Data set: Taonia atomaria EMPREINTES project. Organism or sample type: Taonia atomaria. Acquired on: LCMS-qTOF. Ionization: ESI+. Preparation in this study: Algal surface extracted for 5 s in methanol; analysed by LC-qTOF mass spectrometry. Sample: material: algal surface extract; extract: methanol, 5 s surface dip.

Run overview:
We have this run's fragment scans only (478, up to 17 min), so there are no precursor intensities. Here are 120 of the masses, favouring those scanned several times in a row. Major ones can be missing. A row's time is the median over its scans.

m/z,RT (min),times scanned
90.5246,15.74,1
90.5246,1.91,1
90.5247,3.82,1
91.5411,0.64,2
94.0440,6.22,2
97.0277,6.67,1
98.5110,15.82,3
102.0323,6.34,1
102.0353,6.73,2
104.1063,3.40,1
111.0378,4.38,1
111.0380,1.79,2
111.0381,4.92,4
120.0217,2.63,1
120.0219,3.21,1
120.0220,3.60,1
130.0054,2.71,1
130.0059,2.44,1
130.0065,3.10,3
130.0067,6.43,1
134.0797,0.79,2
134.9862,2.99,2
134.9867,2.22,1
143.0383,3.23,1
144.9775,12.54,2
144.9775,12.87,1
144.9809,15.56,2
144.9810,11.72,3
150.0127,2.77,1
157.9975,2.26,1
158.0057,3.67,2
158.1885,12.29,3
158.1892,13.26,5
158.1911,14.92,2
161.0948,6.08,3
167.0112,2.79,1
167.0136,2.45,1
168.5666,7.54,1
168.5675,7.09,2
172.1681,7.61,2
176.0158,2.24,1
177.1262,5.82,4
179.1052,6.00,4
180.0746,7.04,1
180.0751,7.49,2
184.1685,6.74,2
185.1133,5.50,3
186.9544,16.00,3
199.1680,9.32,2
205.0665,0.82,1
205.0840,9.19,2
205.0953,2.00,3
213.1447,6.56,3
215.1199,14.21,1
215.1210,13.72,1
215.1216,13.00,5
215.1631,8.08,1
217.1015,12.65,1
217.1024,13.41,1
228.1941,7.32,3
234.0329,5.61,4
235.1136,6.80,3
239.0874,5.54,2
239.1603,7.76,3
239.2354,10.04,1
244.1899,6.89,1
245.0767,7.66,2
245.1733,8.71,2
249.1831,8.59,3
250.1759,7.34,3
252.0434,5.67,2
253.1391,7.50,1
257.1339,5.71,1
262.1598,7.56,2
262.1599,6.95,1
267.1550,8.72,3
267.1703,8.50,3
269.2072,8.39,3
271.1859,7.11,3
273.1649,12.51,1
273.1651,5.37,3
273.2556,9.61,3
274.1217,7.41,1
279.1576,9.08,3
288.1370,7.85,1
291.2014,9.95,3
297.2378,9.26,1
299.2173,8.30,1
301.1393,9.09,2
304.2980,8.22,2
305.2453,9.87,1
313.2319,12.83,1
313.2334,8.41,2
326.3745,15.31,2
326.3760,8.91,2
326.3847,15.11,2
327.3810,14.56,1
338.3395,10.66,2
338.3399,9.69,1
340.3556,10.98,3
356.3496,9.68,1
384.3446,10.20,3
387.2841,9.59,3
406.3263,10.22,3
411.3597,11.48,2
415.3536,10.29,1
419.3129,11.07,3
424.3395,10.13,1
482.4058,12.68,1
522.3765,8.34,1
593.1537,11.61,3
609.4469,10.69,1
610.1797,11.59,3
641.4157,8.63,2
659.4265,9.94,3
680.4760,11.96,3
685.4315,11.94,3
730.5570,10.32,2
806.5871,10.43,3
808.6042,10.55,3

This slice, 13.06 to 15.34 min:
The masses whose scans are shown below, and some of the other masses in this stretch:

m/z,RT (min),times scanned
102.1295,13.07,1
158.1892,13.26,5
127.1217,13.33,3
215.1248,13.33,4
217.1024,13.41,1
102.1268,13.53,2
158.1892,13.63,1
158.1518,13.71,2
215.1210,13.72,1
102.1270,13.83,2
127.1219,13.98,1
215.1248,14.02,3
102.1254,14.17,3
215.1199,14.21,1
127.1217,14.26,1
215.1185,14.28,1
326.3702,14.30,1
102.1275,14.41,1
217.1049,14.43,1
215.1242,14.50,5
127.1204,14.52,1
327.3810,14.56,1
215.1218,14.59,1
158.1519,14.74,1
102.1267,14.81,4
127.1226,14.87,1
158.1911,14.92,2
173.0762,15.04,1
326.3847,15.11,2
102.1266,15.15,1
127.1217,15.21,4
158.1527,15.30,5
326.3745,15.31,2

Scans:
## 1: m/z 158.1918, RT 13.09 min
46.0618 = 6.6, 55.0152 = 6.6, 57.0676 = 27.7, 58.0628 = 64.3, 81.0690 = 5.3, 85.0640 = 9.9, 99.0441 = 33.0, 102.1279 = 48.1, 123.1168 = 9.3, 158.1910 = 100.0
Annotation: C10H24N+; most likely C10H23N as [M+H]+. No structure assigned.

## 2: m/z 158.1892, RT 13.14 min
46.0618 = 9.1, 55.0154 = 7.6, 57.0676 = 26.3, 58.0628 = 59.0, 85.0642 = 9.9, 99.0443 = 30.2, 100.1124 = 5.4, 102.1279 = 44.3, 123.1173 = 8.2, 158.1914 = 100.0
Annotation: The ion is C10H24N+.

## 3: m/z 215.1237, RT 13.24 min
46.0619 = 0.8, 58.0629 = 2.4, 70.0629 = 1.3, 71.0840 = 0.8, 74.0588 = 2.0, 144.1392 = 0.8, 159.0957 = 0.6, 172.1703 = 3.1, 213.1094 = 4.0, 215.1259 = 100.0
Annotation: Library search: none. Formula: undetermined.

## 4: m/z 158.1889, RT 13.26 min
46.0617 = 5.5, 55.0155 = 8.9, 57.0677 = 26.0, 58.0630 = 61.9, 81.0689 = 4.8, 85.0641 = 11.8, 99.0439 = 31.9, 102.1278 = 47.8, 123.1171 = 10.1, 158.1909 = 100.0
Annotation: The ion is C10H24N+.

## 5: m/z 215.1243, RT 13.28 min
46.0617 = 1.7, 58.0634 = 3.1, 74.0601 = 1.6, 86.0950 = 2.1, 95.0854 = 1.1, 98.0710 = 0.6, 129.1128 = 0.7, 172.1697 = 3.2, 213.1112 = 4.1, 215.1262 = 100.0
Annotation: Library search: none. Formula: undetermined. Fragments with one fitting formula: 129.1128 C5H13N4+.

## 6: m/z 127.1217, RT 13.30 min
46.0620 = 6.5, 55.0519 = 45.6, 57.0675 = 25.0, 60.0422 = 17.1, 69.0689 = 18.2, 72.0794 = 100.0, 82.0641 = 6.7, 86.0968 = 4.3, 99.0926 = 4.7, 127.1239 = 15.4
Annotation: Ion formula probably C7H15N2+. A better scan would help confirm this.

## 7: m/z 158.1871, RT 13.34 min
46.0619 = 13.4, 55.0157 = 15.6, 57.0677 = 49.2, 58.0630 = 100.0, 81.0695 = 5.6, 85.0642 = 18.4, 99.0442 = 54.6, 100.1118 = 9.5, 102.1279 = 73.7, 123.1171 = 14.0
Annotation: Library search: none. Formula: undetermined.

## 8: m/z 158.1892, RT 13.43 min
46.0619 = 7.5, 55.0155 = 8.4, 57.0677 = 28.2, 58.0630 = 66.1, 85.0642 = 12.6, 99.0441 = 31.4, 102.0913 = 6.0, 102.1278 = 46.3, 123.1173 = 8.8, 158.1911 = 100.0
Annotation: The ion is C10H24N+.

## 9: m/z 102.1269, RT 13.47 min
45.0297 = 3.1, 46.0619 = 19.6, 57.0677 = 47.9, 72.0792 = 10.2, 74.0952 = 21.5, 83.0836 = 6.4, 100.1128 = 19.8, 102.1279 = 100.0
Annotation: The ion is C6H16N+. A better scan would help confirm this.

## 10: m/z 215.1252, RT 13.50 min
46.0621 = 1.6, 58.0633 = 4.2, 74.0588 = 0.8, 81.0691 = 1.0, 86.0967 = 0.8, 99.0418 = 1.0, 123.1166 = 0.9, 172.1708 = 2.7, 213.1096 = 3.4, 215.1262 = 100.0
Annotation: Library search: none. Formula: undetermined. Fragments with one fitting formula: 86.0967 C5H12N+. Possible markers: 86.0967 (leucine or isoleucine immonium).

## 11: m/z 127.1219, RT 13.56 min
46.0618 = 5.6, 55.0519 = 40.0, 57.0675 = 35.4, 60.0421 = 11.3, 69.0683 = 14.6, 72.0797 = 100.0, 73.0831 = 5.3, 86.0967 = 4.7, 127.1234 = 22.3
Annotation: Ion formula probably C7H15N2+. A better scan would help confirm this.

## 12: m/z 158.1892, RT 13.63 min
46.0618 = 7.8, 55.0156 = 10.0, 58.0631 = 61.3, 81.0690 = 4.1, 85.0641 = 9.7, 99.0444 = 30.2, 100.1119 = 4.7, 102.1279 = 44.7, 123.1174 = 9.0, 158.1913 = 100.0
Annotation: The ion is C10H24N+.

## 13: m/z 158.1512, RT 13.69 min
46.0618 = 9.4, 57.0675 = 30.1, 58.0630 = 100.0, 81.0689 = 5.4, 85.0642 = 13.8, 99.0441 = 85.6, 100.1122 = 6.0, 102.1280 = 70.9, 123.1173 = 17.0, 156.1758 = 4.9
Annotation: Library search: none. Formula: undetermined. Fragments with one fitting formula: 102.1280 C6H16N+, 100.1122 C6H14N+.

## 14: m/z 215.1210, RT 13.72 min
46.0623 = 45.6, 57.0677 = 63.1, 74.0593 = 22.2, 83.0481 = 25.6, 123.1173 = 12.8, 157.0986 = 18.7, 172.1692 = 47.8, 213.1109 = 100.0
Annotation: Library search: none. Formula: undetermined. Fragments with one fitting formula: 123.1173 C9H15+, 74.0593 C3H8NO+.

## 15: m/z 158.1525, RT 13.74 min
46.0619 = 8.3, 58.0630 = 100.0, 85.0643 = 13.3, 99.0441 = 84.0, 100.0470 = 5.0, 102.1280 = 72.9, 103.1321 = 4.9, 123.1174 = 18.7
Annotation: Ion formula probably C9H20NO+. A better scan would help confirm this.

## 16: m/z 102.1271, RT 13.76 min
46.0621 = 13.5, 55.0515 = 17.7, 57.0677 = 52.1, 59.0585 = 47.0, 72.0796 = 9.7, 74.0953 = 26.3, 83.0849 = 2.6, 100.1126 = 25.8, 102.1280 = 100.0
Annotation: The ion is C6H16N+. A better scan would help confirm this.

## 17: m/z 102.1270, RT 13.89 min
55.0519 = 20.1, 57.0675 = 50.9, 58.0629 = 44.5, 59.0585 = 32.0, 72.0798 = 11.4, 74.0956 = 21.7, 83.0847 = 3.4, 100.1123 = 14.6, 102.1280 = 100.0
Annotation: C6H16N+; most likely C6H15N as [M+H]+. No structure assigned.

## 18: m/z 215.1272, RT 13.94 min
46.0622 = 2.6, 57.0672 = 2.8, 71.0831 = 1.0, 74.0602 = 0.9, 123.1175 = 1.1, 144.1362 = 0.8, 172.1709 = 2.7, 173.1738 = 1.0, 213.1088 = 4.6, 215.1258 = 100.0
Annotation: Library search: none. Formula: undetermined. Fragments with one fitting formula: 123.1175 C9H15+.

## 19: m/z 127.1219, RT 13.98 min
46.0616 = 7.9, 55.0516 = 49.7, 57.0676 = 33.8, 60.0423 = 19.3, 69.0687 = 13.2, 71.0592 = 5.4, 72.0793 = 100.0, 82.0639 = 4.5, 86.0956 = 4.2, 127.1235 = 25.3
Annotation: Ion formula probably C7H15N2+. A better scan would help confirm this.

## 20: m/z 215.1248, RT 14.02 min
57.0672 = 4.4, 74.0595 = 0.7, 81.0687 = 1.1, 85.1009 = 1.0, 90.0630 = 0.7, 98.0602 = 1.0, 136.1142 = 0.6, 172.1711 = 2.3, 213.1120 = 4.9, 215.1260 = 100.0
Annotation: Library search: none. Formula: undetermined. Fragments with one fitting formula: 85.1009 C6H13+.

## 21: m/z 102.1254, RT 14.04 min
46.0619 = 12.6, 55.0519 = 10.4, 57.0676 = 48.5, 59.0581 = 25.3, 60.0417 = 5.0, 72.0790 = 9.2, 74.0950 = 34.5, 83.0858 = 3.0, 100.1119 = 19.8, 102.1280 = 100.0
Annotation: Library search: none. Formula: undetermined. Mass differences fit C2H4 to 74.0950, C2H7N to 57.0676.

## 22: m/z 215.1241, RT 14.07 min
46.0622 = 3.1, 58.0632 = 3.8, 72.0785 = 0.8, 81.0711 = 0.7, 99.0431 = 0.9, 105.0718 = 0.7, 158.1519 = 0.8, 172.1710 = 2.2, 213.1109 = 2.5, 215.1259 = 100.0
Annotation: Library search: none. Formula: undetermined. Fragments with one fitting formula: 81.0711 C6H9+.

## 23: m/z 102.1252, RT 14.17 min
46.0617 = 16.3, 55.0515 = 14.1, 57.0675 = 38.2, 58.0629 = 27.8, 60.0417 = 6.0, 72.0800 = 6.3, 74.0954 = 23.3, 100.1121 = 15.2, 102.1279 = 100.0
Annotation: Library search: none. Formula: undetermined. Mass differences fit C2H4 to 74.0954, C2H7N to 57.0675. Fragments with one fitting formula: 74.0954 C4H12N+, 72.0800 C4H10N+.

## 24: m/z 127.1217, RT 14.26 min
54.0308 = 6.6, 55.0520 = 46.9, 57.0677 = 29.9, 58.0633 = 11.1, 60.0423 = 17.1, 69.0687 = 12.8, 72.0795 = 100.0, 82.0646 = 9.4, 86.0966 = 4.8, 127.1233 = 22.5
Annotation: Ion formula probably C7H15N2+. A better scan would help confirm this.
Peak formulas, by exact mass:
- 127.1233 C7H15N2+ (precursor)
- 86.0966 C5H12N+ loss of C2H3N
- 82.0646 C5H8N+ loss of C2H7N
- 72.0795 C4H10N+ loss of C3H5N
- 69.0687 C5H9+ loss of C2H6N2

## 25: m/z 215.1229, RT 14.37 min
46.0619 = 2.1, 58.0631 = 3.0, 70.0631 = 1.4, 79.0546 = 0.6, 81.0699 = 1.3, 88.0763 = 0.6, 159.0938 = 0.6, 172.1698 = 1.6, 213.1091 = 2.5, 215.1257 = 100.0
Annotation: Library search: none. Formula: undetermined. Fragments with one fitting formula: 88.0763 C4H10NO+, 81.0699 C6H9+, 79.0546 C6H7+.

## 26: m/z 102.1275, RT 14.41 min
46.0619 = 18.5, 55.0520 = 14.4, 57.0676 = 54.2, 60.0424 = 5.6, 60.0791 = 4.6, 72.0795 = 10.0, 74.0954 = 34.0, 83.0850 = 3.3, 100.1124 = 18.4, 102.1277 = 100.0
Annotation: The ion is C6H16N+. A better scan would help confirm this.

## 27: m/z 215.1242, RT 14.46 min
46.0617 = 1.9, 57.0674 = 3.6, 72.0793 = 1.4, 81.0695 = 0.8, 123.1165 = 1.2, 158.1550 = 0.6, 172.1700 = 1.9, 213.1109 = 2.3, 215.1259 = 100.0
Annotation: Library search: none. Formula: undetermined.

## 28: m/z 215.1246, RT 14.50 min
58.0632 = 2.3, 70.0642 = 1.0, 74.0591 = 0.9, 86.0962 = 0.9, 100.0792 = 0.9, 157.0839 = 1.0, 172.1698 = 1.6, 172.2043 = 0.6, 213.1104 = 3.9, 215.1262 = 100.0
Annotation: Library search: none. Formula: undetermined. Fragments with one fitting formula: 86.0962 C5H12N+, 70.0642 C4H8N+. Possible markers: 86.0962 (leucine or isoleucine immonium), 70.0642 (proline immonium).

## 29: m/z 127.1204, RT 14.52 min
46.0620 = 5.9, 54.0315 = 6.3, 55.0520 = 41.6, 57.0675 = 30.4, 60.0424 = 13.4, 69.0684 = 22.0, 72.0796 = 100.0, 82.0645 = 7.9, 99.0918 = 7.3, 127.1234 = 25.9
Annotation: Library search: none. Formula: undetermined. Fragments with one fitting formula: 72.0796 C4H10N+.

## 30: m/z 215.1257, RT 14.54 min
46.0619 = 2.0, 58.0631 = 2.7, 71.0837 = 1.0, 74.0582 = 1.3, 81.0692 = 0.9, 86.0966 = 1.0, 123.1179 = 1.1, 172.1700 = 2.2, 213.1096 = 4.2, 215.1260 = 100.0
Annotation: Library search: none. Formula: undetermined. Fragments with one fitting formula: 86.0966 C5H12N+. Possible markers: 86.0966 (leucine or isoleucine immonium).

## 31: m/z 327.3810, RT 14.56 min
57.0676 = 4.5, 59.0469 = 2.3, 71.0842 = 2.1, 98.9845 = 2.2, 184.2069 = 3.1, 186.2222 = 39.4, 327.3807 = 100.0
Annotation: [M]+ of C22H48N; a weak lead is Didecyl-dimethylammonium, CCCCCCCCCC[N+](C)(C)CCCCCCCCCC or something close to it. The selected precursor is its M+1 isotope peak.

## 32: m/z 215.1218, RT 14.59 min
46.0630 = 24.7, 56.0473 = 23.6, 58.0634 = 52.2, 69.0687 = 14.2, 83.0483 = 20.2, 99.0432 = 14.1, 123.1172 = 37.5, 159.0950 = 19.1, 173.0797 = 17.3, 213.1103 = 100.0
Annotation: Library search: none. Formula: undetermined. Fragments with one fitting formula: 123.1172 C9H15+, 69.0687 C5H9+.

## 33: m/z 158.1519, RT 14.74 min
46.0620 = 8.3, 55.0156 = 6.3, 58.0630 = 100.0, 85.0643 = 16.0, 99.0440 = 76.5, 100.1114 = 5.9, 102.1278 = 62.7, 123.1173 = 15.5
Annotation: Ion formula probably C9H20NO+. A better scan would help confirm this.

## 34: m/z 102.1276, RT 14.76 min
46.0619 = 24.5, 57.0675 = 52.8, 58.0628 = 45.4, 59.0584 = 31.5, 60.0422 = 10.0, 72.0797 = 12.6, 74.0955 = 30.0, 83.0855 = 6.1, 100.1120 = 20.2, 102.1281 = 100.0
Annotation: The ion is C6H16N+. A better scan would help confirm this.

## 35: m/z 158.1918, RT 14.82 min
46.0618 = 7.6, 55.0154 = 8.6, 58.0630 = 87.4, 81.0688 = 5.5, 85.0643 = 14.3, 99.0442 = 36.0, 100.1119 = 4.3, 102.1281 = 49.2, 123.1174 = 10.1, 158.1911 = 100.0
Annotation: C10H24N+; most likely C10H23N as [M+H]+. No structure assigned.

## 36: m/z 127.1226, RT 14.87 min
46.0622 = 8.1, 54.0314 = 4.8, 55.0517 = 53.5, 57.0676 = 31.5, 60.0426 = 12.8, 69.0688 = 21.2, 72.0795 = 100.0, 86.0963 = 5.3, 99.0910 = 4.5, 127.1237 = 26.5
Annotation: Ion formula probably C7H15N2+. A better scan would help confirm this.

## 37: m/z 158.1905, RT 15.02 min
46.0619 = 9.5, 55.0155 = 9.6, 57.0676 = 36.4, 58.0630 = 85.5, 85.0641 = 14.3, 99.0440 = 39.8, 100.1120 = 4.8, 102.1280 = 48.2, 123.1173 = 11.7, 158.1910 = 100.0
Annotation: The ion is C10H24N+.

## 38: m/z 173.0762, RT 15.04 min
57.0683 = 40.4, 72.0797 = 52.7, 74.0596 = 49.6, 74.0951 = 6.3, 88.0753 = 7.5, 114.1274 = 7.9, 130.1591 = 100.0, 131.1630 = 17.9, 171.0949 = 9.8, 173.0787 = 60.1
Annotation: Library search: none. Formula: undetermined.

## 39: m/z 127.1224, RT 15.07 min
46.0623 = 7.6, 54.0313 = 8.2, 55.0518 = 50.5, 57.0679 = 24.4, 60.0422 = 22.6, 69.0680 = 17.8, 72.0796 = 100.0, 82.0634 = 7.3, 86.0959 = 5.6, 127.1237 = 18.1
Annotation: Ion formula probably C7H15N2+. A better scan would help confirm this.

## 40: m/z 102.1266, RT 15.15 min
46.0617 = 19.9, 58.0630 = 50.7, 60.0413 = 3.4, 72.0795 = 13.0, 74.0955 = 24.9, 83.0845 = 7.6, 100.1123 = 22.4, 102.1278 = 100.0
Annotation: Ion formula probably C6H16N+. A better scan would help confirm this.

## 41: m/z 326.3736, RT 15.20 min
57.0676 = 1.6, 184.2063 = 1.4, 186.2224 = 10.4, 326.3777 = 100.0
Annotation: Ion formula probably C22H48N+. A better scan would help confirm this.
Peak formulas, by exact mass:
- 326.3777 C22H48N+ (precursor)
- 186.2224 C12H28N+ loss of C10H20
- 184.2063 C12H26N+ loss of C10H22
Structure candidates for C22H48N [M]+, most likely first:
- Didecyl-dimethylammonium, CCCCCCCCCC[N+](C)(C)CCCCCCCCCC, p=40%
- something else, p=60%

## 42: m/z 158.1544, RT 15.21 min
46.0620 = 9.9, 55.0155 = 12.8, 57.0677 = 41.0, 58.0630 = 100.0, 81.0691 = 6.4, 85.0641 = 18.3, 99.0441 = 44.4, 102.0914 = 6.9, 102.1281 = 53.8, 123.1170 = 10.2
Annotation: Ion formula probably C9H20NO+. A better scan would help confirm this. Some main peaks are unassigned, so the spectrum may be mixed.

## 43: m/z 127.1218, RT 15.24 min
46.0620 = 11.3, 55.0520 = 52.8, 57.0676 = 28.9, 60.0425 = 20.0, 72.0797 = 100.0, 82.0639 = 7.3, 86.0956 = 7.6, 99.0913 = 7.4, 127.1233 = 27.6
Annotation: Ion formula probably C7H15N2+. A better scan would help confirm this.

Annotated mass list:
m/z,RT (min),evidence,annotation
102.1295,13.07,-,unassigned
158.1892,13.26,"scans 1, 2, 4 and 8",probably C10H23N [M+H]+
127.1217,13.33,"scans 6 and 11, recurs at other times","tentatively C7H15N2+ (perhaps background, or a peak's tail)"
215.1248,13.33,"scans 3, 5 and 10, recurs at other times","unassigned (perhaps background, or a peak's tail)"
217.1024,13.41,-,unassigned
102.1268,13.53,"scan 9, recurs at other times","probably C6H16N+ (perhaps background, or a peak's tail)"
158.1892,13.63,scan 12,probably C10H24N+
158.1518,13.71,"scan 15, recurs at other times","tentatively C9H20NO+ (perhaps background, or a peak's tail)"
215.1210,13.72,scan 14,unassigned
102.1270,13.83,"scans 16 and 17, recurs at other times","probably C6H15N [M+H]+ (perhaps background, or a peak's tail)"
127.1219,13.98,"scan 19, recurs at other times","tentatively C7H15N2+ (perhaps background, or a peak's tail)"
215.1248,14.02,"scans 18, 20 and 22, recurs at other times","unassigned (perhaps background, or a peak's tail)"
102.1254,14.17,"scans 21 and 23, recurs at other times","unassigned (perhaps background, or a peak's tail)"
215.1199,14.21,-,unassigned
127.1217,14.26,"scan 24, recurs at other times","tentatively C7H15N2+ (perhaps background, or a peak's tail)"
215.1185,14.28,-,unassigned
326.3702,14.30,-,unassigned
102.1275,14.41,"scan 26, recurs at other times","probably C6H16N+ (perhaps background, or a peak's tail)"
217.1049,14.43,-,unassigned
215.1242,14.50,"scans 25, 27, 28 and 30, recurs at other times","unassigned (perhaps background, or a peak's tail)"
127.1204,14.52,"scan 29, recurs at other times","unassigned (perhaps background, or a peak's tail)"
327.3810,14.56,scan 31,perhaps an isotope peak of C22H48N+
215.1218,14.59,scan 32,unassigned
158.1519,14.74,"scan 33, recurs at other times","tentatively C9H20NO+ (perhaps background, or a peak's tail)"
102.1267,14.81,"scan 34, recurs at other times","probably C6H16N+ (perhaps background, or a peak's tail)"
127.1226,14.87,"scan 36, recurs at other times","tentatively C7H15N2+ (perhaps background, or a peak's tail)"
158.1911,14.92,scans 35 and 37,probably C10H23N [M+H]+
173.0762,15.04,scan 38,unassigned
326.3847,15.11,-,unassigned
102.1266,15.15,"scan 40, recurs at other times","tentatively C6H16N+ (perhaps background, or a peak's tail)"
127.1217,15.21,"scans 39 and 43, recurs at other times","tentatively C7H15N2+ (perhaps background, or a peak's tail)"
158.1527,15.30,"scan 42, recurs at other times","tentatively C9H20NO+ (the spectrum may be mixed) (perhaps background, or a peak's tail)"
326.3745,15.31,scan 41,tentatively C22H48N+